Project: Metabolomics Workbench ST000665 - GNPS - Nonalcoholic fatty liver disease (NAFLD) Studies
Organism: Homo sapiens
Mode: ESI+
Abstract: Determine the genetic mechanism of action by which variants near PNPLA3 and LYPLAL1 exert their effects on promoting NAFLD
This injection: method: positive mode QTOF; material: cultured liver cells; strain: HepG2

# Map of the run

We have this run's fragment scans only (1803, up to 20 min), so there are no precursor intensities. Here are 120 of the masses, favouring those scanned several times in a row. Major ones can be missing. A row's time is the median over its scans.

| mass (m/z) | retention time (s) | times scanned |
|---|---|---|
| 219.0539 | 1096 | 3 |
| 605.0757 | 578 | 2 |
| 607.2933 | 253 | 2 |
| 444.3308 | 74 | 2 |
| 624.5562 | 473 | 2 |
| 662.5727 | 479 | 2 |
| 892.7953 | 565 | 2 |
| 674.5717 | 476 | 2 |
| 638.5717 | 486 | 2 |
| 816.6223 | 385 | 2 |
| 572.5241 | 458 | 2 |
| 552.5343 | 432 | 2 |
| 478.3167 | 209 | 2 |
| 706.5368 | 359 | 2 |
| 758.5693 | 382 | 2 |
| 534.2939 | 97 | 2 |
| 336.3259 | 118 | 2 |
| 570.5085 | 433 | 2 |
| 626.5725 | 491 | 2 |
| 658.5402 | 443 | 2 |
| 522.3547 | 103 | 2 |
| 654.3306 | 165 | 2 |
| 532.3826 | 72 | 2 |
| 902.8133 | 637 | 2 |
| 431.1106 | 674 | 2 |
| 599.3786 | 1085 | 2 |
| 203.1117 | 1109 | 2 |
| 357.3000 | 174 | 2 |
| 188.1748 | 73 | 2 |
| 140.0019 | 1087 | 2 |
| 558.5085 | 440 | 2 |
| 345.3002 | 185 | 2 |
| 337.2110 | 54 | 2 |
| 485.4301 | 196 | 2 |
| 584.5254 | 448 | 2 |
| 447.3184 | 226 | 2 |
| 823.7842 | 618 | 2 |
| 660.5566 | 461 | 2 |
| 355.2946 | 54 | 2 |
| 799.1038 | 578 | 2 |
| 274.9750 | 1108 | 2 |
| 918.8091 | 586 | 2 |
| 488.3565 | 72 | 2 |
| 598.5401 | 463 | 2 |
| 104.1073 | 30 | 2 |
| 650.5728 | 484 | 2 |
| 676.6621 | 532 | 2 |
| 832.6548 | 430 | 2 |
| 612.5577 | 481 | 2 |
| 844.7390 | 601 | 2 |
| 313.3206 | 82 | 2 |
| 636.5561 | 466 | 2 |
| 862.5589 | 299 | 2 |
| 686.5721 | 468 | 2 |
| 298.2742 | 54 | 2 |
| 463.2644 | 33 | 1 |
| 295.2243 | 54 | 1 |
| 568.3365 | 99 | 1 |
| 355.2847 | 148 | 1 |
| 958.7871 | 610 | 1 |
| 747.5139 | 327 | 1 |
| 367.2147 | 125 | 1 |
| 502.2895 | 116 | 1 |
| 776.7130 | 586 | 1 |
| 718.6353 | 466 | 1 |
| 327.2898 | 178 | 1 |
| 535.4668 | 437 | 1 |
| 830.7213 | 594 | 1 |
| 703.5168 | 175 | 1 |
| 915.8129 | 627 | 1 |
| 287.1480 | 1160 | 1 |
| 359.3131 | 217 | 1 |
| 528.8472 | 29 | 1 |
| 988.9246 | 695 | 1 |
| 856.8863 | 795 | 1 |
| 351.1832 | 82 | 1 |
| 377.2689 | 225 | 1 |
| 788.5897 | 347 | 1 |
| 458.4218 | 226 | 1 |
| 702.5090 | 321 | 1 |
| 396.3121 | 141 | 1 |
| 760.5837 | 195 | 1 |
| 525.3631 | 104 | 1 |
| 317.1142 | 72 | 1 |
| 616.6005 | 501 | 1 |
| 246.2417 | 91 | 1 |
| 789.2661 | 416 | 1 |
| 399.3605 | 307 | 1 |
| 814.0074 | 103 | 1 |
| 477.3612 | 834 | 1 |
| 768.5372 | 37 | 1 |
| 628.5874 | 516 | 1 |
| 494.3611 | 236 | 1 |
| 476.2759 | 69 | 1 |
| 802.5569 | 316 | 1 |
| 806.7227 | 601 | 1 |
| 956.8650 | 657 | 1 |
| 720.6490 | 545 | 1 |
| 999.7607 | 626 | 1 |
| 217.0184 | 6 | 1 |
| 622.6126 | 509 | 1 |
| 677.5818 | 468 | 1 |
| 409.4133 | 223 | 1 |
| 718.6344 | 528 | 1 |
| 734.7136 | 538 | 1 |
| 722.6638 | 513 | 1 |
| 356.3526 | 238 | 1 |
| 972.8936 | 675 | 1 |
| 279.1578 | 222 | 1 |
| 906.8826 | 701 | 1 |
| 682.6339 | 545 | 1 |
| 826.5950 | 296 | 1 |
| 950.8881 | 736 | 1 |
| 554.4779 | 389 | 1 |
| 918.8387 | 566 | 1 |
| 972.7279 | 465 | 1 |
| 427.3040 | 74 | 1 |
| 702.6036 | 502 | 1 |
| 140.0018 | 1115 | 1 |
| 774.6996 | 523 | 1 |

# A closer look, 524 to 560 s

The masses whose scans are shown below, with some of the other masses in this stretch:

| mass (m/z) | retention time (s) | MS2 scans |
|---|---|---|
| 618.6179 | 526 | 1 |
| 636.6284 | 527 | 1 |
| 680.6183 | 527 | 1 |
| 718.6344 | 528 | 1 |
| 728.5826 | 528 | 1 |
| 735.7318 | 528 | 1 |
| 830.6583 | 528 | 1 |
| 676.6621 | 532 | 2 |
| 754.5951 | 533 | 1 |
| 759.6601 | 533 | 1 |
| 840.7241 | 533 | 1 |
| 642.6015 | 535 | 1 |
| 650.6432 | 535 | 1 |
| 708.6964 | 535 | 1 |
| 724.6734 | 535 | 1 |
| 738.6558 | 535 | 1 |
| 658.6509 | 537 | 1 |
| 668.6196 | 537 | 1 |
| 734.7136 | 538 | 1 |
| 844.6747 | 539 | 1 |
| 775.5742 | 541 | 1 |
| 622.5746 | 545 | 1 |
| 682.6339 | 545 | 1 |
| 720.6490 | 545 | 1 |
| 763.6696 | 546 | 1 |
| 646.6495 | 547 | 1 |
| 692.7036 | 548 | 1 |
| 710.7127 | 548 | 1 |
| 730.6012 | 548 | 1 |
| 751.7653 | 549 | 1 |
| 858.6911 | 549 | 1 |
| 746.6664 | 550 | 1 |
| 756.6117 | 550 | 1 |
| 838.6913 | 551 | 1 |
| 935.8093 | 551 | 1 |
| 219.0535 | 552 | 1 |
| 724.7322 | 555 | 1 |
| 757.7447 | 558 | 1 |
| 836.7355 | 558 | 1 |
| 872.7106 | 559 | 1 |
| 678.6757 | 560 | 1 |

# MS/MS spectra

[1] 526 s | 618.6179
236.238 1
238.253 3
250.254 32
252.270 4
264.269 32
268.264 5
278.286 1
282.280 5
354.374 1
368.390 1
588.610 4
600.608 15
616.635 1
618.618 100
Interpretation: Composition C41H80NO2+; not identified further. Likely class: Sphingolipids.
Fragment ions:
  238.253: C16H32N+
  250.254: C17H32N+
  252.270: C17H34N+
  264.269: C18H34N+
  268.264: C17H34NO+
  282.280: C18H36NO+
  588.610: C40H78NO+ loss of CH2O
  600.608: C41H78NO+ loss of H2O
  618.618: precursor

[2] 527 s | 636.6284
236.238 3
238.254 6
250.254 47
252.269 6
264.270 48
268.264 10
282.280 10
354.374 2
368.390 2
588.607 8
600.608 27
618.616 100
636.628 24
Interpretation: Cer 41:1;O2, C41H81NO3, [M+H]+; ceramide by its class-specific fragments.
Fragment ions:
  238.254: C16H32N+
  250.254: C17H32N+
  252.269: C17H34N+
  264.270: C18H34N+
  268.264: C17H34NO+
  282.280: C18H36NO+
  588.607: C40H78NO+ loss of CH4O2
  600.608: C41H78NO+ loss of 2 H2O
  618.616: C41H80NO2+ loss of H2O
  636.628: precursor

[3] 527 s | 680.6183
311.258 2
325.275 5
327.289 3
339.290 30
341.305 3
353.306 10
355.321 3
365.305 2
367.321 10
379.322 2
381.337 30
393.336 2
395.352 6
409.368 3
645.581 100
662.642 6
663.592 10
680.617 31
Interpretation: Lipid: DG 39:2 (C42H78O5, [M+NH4]+).
Fragment ions:
  325.275: C20H37O3+
  339.290: C21H39O3+
  353.306: C22H41O3+
  367.321: C23H43O3+
  381.337: C24H45O3+
  395.352: C25H47O3+
  645.581: C42H77O4+ loss of H2O + NH3
  663.592: C42H79O5+ loss of NH3
  680.617: precursor

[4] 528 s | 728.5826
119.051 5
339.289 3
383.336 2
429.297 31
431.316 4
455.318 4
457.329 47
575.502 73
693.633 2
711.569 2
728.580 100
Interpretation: Ion formula probably C45H78NO6+.
Fragment ions:
  339.289: C21H39O3+
  431.316: C27H43O4+
  455.318: C29H43O4+
  457.329: C29H45O4+
  575.502: C37H67O4+ loss of C8H11NO2
  728.580: precursor

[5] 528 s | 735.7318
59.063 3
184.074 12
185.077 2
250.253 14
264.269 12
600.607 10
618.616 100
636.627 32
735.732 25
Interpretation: A weak lead: Cer 47:2;O2, C47H91NO3, [M+NH4]+.
Fragment ions:
  250.253: C17H32N+
  264.269: C18H34N+
  618.616: C41H80NO2+ loss of C6H15NO
  636.627: C41H82NO3+ loss of C6H13N
  735.732: precursor

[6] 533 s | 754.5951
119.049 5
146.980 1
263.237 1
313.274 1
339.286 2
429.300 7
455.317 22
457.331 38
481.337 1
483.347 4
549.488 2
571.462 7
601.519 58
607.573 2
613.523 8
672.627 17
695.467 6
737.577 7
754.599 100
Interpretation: Ion formula probably C47H80NO6+.
Fragment ions:
  119.049: C8H7O+
  429.300: C27H41O4+
  455.317: C29H43O4+
  457.331: C29H45O4+
  483.347: C31H47O4+
  549.488: C35H65O4+
  571.462: C36H61NO4+•
  601.519: C39H69O4+ loss of C8H11NO2
  613.523: C40H69O4+ loss of C7H11NO2
  737.577: C47H77O6+ loss of NH3
  754.599: precursor

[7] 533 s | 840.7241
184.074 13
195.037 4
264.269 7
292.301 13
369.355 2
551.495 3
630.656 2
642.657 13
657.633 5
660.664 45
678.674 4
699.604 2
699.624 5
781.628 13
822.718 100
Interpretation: C50H98NO8+; most likely C50H97NO8 as [M+H]+. No structure assigned. A better scan would help confirm this.
Fragment ions:
  264.269: C18H34N+
  292.301: C20H38N+
  642.657: C44H84NO+ loss of C6H14O7
  660.664: C44H86NO2+ loss of C6H12O6
  678.674: C44H88NO3+ loss of C6H10O5
  822.718: C50H96NO7+ loss of H2O

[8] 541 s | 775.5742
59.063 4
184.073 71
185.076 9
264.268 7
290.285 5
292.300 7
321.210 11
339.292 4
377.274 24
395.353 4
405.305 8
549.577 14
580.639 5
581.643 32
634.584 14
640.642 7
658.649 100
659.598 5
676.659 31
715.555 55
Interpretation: Ion formula probably C45H80N2O6P+.

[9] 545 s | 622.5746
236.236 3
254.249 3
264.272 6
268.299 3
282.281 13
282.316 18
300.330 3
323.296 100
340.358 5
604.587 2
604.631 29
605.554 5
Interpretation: Ion formula probably C39H76NO4+.
Fragment ions:
  282.281: C18H36NO+
  282.316: C19H40N+
  323.296: C21H39O2+
  340.358: C22H46NO+
  605.554: C39H73O4+ loss of NH3
Ranked candidates for C39H72O4 [M+NH4]+:
  2-[(Z)-octadec-9-enoyl]oxypropyl (Z)-octadec-9-enoate, CCCCCCCCC=CCCCCCCCC(=O)OCC(C)OC(=O)CCCCCCCC=CCCCCCCCC (0.17)
  3-[(Z)-octadec-9-enoyl]oxypropyl (Z)-octadec-9-enoate, CCCCCCCCC=CCCCCCCCC(=O)OCCCOC(=O)CCCCCCCC=CCCCCCCCC (0.08)
  other (0.75)

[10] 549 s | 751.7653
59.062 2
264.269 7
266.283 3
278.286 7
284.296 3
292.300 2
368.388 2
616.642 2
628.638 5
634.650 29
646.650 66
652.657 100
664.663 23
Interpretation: Candidate ion formulas, none certain: C48H99N2O3+, score 0.23.

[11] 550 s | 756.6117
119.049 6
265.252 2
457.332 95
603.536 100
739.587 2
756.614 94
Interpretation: C47H82NO6+; most likely C47H78O6 as [M+NH4]+. No structure assigned.
Fragment ions:
  119.049: C8H7O+
  457.332: C29H45O4+
  603.536: C39H71O4+ loss of C8H11NO2
  756.614: precursor
Ranked candidates for C47H78O6 [M+NH4]+:
  CCCCCCCCC=CCCCCCCCC(=O)OCC(COC(=O)c1ccccc1C)OC(=O)CCCCCCCC=CCCCCCCCC (in silico) (0.07)
  CCCCCCCCC=CCCCCCCCC(=O)OCC(COC(=O)CCCCCCCC=CCCCCCCCC)OC(=O)Cc1ccccc1 (in silico) (0.03)
  CCCCCCCCC=CCCCCCCCC(=O)OCC(COC(=O)Cc1ccccc1)OC(=O)CCCCCCCC=CCCCCCCCC (in silico) (0.03)
  CCCCCCCCC=CCCCCCCCC(=O)OCC(COC(=O)c1ccc(C)cc1)OC(=O)CCCCCCCC=CCCCCCCCC (in silico) (0.03)
  other (0.84)

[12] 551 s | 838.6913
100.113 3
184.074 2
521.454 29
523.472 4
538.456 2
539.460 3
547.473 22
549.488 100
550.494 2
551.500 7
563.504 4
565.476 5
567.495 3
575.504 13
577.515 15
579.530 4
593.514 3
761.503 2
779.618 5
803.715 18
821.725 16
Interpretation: Ion formula probably C53H92NO6+.
Fragment ions:
  521.454: C33H61O4+
  523.472: C33H63O4+
  547.473: C35H63O4+
  549.488: C35H65O4+
  551.500: C35H67O4+
  575.504: C37H67O4+
  779.618: C50H83O6+ loss of C3H9N

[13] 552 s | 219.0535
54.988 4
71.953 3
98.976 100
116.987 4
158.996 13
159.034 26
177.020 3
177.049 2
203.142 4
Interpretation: Reads as metal adduct ion.

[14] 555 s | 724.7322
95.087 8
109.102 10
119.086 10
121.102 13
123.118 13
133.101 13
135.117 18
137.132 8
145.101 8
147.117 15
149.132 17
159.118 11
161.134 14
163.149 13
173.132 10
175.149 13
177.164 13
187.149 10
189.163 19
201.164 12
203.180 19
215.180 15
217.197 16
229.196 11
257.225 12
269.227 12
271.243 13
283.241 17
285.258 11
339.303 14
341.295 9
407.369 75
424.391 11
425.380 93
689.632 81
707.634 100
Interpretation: Low-mass fragments fit 163.149 C12H19+, 159.118 C12H15+, 149.132 C11H17+, 147.117 C11H15+, 145.101 C11H13+, 137.132 C10H17+, 135.117 C10H15+, 133.101 C10H13+, 123.118 C9H15+, 121.102 C9H13+, 119.086 C9H11+, 109.102 C8H13+.

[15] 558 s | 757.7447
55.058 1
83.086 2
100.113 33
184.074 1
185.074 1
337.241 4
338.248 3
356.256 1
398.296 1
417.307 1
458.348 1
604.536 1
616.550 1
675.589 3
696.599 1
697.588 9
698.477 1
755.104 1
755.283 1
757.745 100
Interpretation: Low-mass fragments fit 100.113 C6H14N+, 83.086 C6H11+.

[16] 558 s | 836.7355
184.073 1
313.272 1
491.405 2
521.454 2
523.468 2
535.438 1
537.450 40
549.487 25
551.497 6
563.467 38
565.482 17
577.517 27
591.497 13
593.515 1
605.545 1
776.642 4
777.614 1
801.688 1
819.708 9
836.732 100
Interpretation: C51H98NO7+; most likely C51H94O7 as [M+NH4]+. No structure assigned. Likely class: Glycerolipids.
Fragment ions:
  521.454: C33H61O4+
  537.450: C33H61O5+
  549.487: C35H65O4+
  563.467: C35H63O5+
  565.482: C35H65O5+
  577.517: C37H69O4+
  591.497: C37H67O5+
  819.708: C51H95O7+ loss of NH3
  836.732: precursor

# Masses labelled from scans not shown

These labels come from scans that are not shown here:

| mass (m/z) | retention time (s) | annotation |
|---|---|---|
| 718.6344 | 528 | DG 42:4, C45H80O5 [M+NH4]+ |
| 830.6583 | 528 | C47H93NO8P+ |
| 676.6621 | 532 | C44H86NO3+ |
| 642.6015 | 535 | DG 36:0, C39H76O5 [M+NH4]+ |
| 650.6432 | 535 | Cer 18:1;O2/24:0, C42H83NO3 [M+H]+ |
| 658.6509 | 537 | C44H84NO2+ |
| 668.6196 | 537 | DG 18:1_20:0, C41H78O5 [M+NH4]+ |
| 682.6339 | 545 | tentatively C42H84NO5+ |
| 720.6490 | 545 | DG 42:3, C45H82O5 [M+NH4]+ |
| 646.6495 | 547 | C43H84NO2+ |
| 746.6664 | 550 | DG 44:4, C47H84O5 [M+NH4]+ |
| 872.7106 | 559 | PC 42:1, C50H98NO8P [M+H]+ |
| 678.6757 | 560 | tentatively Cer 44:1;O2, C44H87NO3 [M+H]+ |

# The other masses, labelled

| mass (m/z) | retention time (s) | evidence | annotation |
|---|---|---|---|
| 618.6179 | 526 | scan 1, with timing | probably [M+H-H2O]+ of the molecule that gives 636.6284 (Cer 41:1;O2) |
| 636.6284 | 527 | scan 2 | Cer 41:1;O2, C41H81NO3 [M+H]+ |
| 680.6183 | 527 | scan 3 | DG 39:2, C42H78O5 [M+NH4]+ |
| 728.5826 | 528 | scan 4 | tentatively C45H78NO6+ |
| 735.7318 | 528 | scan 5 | tentatively Cer 47:2;O2, C47H91NO3 [M+NH4]+ |
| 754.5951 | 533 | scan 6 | tentatively C47H80NO6+ |
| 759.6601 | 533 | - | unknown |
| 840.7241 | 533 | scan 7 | probably C50H97NO8 [M+H]+ |
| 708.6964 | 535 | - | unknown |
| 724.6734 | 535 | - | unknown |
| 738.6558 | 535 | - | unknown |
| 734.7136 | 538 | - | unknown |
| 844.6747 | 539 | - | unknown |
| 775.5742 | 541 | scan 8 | tentatively C45H80N2O6P+ |
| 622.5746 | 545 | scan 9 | tentatively C39H76NO4+ |
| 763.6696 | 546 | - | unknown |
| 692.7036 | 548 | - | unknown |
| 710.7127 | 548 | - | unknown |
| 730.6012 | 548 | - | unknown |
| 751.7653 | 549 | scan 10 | unknown |
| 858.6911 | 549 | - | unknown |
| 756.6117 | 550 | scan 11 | probably C47H78O6 [M+NH4]+ |
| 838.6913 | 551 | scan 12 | tentatively C53H92NO6+ |
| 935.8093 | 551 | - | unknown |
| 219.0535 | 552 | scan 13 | probably a metal adduct ion |
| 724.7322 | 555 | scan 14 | unknown |
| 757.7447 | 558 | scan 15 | unknown |
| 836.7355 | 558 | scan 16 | probably C51H94O7 [M+NH4]+ |

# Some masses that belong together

- At 527 s, 2 masses probably come from one molecule, Cer 41:1;O2 (C41H81NO3): 636.6284 [M+H]+ and 618.6179 [M+H-H2O]+.